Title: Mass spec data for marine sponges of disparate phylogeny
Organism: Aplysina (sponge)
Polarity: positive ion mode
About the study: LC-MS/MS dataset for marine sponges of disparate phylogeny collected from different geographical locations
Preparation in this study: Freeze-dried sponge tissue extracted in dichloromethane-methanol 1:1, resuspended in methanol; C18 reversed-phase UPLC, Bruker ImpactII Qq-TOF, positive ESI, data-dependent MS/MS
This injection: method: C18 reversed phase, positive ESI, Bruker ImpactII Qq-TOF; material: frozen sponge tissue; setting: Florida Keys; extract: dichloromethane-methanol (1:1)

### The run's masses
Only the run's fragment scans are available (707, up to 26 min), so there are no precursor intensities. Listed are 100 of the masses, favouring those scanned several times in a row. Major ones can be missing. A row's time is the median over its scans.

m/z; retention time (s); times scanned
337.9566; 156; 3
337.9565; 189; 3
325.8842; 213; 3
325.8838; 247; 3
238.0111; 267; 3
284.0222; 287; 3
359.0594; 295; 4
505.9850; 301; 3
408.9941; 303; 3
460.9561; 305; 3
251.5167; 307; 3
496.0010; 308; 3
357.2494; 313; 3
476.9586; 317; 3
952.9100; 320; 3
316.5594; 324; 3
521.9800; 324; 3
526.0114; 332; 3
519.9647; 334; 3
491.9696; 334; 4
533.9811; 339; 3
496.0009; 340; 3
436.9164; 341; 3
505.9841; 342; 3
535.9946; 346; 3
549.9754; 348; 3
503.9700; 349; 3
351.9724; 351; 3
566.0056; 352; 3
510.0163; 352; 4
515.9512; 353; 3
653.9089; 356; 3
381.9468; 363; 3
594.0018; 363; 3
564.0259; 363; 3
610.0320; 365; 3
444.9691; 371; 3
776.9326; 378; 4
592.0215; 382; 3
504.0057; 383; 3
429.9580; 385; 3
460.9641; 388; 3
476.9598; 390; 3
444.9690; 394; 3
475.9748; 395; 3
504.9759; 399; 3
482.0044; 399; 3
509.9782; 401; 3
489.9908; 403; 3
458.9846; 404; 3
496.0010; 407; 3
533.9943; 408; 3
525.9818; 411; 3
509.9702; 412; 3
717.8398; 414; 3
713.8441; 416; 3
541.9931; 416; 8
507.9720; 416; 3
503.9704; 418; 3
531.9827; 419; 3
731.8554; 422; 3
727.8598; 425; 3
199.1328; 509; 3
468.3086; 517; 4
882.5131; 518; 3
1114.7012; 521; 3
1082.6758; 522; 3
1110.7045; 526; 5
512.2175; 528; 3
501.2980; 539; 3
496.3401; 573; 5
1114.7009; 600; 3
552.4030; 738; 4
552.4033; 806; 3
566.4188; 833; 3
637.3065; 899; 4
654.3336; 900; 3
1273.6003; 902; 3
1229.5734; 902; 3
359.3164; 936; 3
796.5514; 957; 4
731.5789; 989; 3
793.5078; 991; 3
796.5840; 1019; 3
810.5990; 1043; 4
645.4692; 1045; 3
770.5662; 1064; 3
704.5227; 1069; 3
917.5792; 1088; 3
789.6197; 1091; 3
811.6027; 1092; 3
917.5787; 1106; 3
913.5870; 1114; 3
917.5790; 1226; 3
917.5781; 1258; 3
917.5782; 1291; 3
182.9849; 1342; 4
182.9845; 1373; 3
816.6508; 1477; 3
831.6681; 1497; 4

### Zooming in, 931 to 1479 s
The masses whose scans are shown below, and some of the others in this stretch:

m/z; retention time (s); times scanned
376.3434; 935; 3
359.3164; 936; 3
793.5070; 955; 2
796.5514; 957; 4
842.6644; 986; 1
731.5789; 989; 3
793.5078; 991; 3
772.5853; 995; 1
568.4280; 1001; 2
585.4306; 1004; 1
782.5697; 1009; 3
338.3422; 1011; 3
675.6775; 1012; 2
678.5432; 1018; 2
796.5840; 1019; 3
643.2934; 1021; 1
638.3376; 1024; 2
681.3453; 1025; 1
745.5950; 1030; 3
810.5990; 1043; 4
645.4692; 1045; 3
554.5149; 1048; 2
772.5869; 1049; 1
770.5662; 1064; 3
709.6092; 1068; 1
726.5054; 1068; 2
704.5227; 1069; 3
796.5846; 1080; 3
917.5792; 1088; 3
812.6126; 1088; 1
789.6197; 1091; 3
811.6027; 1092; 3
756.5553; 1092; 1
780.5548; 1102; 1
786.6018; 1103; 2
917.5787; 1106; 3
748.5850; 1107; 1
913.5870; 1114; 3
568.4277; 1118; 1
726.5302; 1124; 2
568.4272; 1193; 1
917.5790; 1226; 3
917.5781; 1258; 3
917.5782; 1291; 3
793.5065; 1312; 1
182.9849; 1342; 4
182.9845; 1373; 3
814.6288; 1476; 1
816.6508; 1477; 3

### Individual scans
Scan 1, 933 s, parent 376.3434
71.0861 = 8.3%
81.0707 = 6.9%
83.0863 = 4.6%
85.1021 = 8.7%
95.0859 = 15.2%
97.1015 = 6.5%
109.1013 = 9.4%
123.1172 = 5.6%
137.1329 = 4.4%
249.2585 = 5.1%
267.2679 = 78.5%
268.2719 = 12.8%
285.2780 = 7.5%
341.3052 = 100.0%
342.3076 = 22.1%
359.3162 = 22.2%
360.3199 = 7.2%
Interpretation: Level 3: C21H42O4 | [M+NH4]+ | MG 18:0 or isomer. (monoacylglycerol).
Peaks: 71.0861 = C5H11+; 81.0707 = C6H9+; 83.0863 = C6H11+; 85.1021 = C6H13+; 95.0859 = C7H11+; 97.1015 = C7H13+; 109.1013 = C8H13+; 123.1172 = C9H15+; 249.2585 = C18H33+; 285.2780 = C18H37O2+; 341.3052 = C21H41O3+

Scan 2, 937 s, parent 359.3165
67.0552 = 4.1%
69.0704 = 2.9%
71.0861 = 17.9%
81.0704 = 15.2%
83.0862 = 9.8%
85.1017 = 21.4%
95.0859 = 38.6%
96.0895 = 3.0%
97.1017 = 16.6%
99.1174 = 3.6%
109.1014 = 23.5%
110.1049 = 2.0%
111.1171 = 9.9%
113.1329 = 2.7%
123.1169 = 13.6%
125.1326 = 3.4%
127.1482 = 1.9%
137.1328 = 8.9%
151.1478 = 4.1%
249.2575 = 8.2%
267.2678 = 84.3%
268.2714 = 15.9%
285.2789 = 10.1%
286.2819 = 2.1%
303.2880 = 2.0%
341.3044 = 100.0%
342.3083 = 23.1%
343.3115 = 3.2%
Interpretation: Elutes with scan 1, and the two masses fit one molecule, C21H42O4, as [M+NH4]+ there and [M+H]+ here. C21H42O4, [M+H]+: MG 18:0 or an isomer (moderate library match).
Peaks: 67.0552 = C5H7+; 69.0704 = C5H9+; 71.0861 = C5H11+; 81.0704 = C6H9+; 83.0862 = C6H11+; 85.1017 = C6H13+; 95.0859 = C7H11+; 97.1017 = C7H13+; 99.1174 = C7H15+; 109.1014 = C8H13+; 111.1171 = C8H15+; 123.1169 = C9H15+; 125.1326 = C9H17+; 137.1328 = C10H17+; 151.1478 = C11H19+; 249.2575 = C18H33+; 267.2678 = C18H35O+; 285.2789 = C18H37O2+; 341.3044 = C21H41O3+

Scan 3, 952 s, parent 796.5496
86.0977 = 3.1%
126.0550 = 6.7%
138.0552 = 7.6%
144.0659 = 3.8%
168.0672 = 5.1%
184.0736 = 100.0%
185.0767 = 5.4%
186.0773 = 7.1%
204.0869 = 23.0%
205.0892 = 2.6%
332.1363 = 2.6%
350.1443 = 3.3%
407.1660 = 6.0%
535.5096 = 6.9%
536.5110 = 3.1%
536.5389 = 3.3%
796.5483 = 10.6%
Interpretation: C44H79NO9P+; most likely C44H78NO9P as [M+H]+. No structure assigned. Likely class: Glycerophospholipids. This scan alone may not settle the call.
Peaks: 126.0550 = C6H8NO2+; 138.0552 = C7H8NO2+; 184.0736 = C5H15NO4P+; 204.0869 = C8H14NO5+; 535.5096 = C35H67O3+; 796.5483 = precursor

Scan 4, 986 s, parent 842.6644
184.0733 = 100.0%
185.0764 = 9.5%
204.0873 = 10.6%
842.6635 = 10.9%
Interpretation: C48H93NO8P+; most likely C48H92NO8P as [M+H]+. No structure assigned. Likely class: Glycerophospholipids.
Peaks: 184.0733 = C5H15NO4P+; 204.0873 = C8H14NO5+; 842.6635 = precursor

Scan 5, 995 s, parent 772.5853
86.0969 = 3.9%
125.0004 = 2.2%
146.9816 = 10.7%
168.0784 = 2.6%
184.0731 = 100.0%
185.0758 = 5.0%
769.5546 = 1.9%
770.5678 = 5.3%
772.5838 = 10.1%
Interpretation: C43H83NO8P+; most likely C43H82NO8P as [M+H]+. No structure assigned.
Peaks: 184.0731 = C5H15NO4P+; 772.5838 = precursor

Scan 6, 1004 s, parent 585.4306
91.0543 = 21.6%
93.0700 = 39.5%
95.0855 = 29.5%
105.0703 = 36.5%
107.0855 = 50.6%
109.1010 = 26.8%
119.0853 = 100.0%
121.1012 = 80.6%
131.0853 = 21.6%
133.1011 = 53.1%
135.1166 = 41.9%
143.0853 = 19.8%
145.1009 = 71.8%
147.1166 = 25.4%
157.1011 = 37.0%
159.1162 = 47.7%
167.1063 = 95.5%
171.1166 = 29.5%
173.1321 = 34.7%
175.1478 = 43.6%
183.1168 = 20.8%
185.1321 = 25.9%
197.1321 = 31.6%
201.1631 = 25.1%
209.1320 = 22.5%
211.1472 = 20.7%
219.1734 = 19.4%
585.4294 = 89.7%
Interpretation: C40H56O3, [M+H]+: Antheraxanthin or an isomer (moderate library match). CC(C=CC=C(C)C=CC1=C(C)CC(O)CC1(C)C)=CC=CC=C(C)C=CC=C(C)C=CC12OC1(C)CC(O)CC2(C)C.
Peaks: 93.0700 = C7H9+; 95.0855 = C7H11+; 105.0703 = C8H9+; 107.0855 = C8H11+; 109.1010 = C8H13+; 119.0853 = C9H11+; 121.1012 = C9H13+; 131.0853 = C10H11+; 133.1011 = C10H13+; 135.1166 = C10H15+; 143.0853 = C11H11+; 145.1009 = C11H13+; 147.1166 = C11H15+; 157.1011 = C12H13+; 159.1162 = C12H15+; 171.1166 = C13H15+; 173.1321 = C13H17+; 175.1478 = C13H19+; 183.1168 = C14H15+; 185.1321 = C14H17+; 197.1321 = C15H17+; 201.1631 = C15H21+; 209.1320 = C16H17+; 585.4294 = precursor

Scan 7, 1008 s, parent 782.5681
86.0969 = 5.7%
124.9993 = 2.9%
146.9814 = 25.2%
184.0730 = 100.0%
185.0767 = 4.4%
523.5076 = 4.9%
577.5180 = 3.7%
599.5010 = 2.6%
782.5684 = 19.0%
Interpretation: The ion is C42H82NNaO8P+. Likely class: Glycerophospholipids.
Peaks: 86.0969 = C5H12N+; 146.9814 = C2H5NaO4P+; 523.5076 = C34H67O3+; 782.5684 = precursor

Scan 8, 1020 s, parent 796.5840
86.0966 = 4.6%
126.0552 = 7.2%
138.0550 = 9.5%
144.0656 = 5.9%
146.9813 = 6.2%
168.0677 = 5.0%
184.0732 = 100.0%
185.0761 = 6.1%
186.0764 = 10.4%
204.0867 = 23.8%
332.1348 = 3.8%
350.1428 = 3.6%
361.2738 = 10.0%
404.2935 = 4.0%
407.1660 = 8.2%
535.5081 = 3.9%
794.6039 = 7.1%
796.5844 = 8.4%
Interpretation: C45H83NO8P+; most likely C45H82NO8P as [M+H]+. No structure assigned. Likely class: Glycerophospholipids.
Peaks: 86.0966 = C5H12N+; 126.0552 = C6H8NO2+; 138.0550 = C7H8NO2+; 144.0656 = C6H10NO3+; 184.0732 = C5H15NO4P+; 204.0867 = C8H14NO5+; 361.2738 = C23H37O3+; 404.2935 = C21H43NO4P+; 796.5844 = precursor

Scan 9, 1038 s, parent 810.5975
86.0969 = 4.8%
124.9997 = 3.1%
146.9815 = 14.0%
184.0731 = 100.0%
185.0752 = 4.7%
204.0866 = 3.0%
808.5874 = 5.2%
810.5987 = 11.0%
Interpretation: C46H85NO8P+; most likely C46H84NO8P as [M+H]+. No structure assigned. Likely class: Glycerophospholipids.
Peaks: 86.0969 = C5H12N+; 184.0731 = C5H15NO4P+; 810.5987 = precursor

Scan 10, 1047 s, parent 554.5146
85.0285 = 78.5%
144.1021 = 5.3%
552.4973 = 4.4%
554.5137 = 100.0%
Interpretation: The ion is C34H68NO4+. Likely class: Fatty Acyls.
Peaks: 85.0285 = C4H5O2+; 144.1021 = C7H14NO2+; 554.5137 = precursor

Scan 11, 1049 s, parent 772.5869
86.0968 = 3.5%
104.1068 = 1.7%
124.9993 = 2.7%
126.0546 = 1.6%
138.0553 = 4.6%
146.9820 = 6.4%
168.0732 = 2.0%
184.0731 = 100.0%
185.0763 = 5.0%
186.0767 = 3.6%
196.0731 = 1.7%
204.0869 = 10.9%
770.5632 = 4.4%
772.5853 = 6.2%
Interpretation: C43H83NO8P+; most likely C43H82NO8P as [M+H]+. No structure assigned.
Peaks: 138.0553 = C7H8NO2+; 184.0731 = C5H15NO4P+; 204.0869 = C8H14NO5+; 772.5853 = precursor

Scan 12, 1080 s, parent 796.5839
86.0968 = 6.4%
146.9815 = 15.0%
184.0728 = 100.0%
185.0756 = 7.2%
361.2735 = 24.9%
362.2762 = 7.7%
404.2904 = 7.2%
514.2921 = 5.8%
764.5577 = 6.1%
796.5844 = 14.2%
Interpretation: C45H83NO8P+; most likely C45H82NO8P as [M+H]+. No structure assigned. Likely class: Glycerophospholipids.
Peaks: 86.0968 = C5H12N+; 184.0728 = C5H15NO4P+; 361.2735 = C23H37O3+; 514.2921 = C26H45NO7P+; 764.5577 = C44H79NO7P+; 796.5844 = precursor

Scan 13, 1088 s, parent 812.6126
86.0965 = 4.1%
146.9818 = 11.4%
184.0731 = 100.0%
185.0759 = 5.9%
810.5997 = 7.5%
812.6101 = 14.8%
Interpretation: C46H87NO8P+; most likely C46H86NO8P as [M+H]+. No structure assigned.
Peaks: 86.0965 = C5H12N+; 184.0731 = C5H15NO4P+; 812.6101 = precursor

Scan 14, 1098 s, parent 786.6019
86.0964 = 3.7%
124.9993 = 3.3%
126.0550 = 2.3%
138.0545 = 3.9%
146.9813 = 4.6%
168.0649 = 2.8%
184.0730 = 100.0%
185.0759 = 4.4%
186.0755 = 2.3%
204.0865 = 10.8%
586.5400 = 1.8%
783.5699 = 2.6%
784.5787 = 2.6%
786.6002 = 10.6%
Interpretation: The ion is C44H85NO8P+. Likely class: Glycerophospholipids.
Peaks: 184.0730 = C5H15NO4P+; 204.0865 = C8H14NO5+; 786.6002 = precursor

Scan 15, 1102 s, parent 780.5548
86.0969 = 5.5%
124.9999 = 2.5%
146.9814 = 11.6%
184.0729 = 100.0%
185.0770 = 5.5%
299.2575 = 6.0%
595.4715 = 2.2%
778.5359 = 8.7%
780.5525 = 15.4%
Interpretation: C44H79NO8P+; most likely C44H78NO8P as [M+H]+. No structure assigned.
Peaks: 86.0969 = C5H12N+; 184.0729 = C5H15NO4P+; 299.2575 = C18H35O3+; 780.5525 = precursor

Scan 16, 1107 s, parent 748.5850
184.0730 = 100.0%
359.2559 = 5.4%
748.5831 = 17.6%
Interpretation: C41H83NO8P+; most likely C41H82NO8P as [M+H]+. No structure assigned. Likely class: Glycerophospholipids. This scan alone may not settle the call.
Peaks: 184.0730 = C5H15NO4P+; 748.5831 = precursor

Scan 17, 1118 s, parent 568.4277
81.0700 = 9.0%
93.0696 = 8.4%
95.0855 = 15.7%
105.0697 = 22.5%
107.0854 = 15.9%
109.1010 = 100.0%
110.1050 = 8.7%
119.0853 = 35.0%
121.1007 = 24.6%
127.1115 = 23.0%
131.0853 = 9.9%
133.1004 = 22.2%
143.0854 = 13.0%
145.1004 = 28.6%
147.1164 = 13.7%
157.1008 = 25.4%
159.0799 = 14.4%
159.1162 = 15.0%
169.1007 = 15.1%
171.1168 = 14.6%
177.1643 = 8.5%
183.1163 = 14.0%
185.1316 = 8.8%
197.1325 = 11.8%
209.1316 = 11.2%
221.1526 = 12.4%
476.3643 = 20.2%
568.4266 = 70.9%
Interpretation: Fragments with one fitting formula: 171.1168 C13H15+, 157.1008 C12H13+, 147.1164 C11H15+, 143.0854 C11H11+, 131.0853 C10H11+, 121.1007 C9H13+, 119.0853 C9H11+, 109.1010 C8H13+, 107.0854 C8H11+, 105.0697 C8H9+, 95.0855 C7H11+, 93.0696 C7H9+, 81.0700 C6H9+. No formula scored well. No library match.

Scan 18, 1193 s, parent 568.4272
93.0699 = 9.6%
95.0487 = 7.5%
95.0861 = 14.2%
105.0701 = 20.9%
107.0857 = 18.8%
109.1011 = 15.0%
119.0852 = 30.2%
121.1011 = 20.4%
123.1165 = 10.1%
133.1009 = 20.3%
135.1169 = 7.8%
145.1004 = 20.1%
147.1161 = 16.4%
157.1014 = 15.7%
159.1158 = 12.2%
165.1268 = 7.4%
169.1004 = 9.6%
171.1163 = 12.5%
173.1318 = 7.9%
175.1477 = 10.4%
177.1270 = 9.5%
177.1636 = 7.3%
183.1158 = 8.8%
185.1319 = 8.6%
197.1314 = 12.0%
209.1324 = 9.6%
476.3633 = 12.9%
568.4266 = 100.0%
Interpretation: Fragments with one fitting formula: 157.1014 C12H13+, 135.1169 C10H15+, 133.1009 C10H13+, 123.1165 C9H15+, 121.1011 C9H13+, 119.0852 C9H11+, 109.1011 C8H13+, 107.0857 C8H11+, 105.0701 C8H9+, 95.0861 C7H11+, 93.0699 C7H9+. No formula scored well. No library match.

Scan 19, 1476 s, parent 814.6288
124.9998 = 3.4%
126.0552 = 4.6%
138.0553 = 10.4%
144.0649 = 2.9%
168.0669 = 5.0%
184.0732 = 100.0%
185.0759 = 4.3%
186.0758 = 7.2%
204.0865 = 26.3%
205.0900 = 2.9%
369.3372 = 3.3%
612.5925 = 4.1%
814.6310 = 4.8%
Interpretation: Level 3: PC 38:2 | C46H88NO8P | [M+H]+.
Peaks: 126.0552 = C6H8NO2+; 138.0553 = C7H8NO2+; 184.0732 = C5H15NO4P+; 204.0865 = C8H14NO5+; 612.5925 = C38H78NO4+; 814.6310 = precursor

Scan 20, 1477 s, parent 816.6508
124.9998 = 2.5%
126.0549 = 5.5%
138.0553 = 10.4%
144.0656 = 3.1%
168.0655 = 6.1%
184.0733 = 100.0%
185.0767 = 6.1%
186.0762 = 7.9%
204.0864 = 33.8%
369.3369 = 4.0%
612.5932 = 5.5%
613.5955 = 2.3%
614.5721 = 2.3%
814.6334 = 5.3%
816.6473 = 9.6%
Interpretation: Fragments are those of a phosphatidylcholine. Mass fits PC 38:1, C46H90NO8P, as [M+H]+. Sum composition; the individual chains are not resolved.
Peaks: 126.0549 = C6H8NO2+; 138.0553 = C7H8NO2+; 168.0655 = C8H10NO3+; 184.0733 = C5H15NO4P+; 204.0864 = C8H14NO5+; 369.3369 = C23H45O3+; 612.5932 = C38H78NO4+; 816.6473 = precursor

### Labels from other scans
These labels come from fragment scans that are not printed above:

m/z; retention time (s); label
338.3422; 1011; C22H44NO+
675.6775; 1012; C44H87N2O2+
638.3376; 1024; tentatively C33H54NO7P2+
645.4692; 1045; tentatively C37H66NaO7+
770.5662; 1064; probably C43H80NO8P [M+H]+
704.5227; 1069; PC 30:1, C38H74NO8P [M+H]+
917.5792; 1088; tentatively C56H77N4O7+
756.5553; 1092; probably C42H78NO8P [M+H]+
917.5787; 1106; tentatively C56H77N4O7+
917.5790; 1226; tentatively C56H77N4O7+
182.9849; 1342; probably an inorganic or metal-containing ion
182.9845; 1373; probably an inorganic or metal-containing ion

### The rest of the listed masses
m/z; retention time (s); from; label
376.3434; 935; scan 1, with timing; probably [M+NH4]+ of the molecule that gives 359.3164 (tentatively MG 18:0 or an isomer)
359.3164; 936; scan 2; tentatively MG 18:0 or an isomer, C21H42O4 [M+H]+
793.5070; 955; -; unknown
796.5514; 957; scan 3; probably C44H78NO9P [M+H]+
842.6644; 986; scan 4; probably C48H92NO8P [M+H]+
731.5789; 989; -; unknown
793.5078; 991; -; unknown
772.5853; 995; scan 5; probably C43H82NO8P [M+H]+
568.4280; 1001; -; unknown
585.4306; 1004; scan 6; tentatively Antheraxanthin or an isomer, C40H56O3 [M+H]+
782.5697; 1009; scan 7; C42H82NNaO8P+
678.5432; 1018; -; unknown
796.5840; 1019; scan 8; probably C45H82NO8P [M+H]+
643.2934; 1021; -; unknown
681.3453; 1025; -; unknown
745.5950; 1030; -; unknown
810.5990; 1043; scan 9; probably C46H84NO8P [M+H]+
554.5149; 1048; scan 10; C34H68NO4+
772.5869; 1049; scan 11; probably C43H82NO8P [M+H]+
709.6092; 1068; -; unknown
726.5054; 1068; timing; probably [M+Na]+ of the molecule that gives 704.5227 (PC 30:1)
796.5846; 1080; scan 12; probably C45H82NO8P [M+H]+
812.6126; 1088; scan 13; probably C46H86NO8P [M+H]+
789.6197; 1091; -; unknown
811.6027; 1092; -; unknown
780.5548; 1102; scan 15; probably C44H78NO8P [M+H]+
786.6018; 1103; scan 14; C44H85NO8P+
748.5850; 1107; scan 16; probably C41H82NO8P [M+H]+
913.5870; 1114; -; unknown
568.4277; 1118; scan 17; unknown
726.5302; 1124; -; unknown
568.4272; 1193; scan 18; unknown
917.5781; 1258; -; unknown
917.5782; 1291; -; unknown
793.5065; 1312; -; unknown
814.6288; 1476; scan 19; PC 38:2, C46H88NO8P [M+H]+
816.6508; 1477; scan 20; PC 38:1, C46H90NO8P [M+H]+

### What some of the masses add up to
- At 936 s, 2 masses probably come from one molecule, tentatively MG 18:0 or an isomer (C21H42O4): 359.3164 [M+H]+ and 376.3434 [M+NH4]+.
- At 1069 s, 2 masses probably come from one molecule, PC 30:1 (C38H74NO8P): 704.5227 [M+H]+ and 726.5054 [M+Na]+.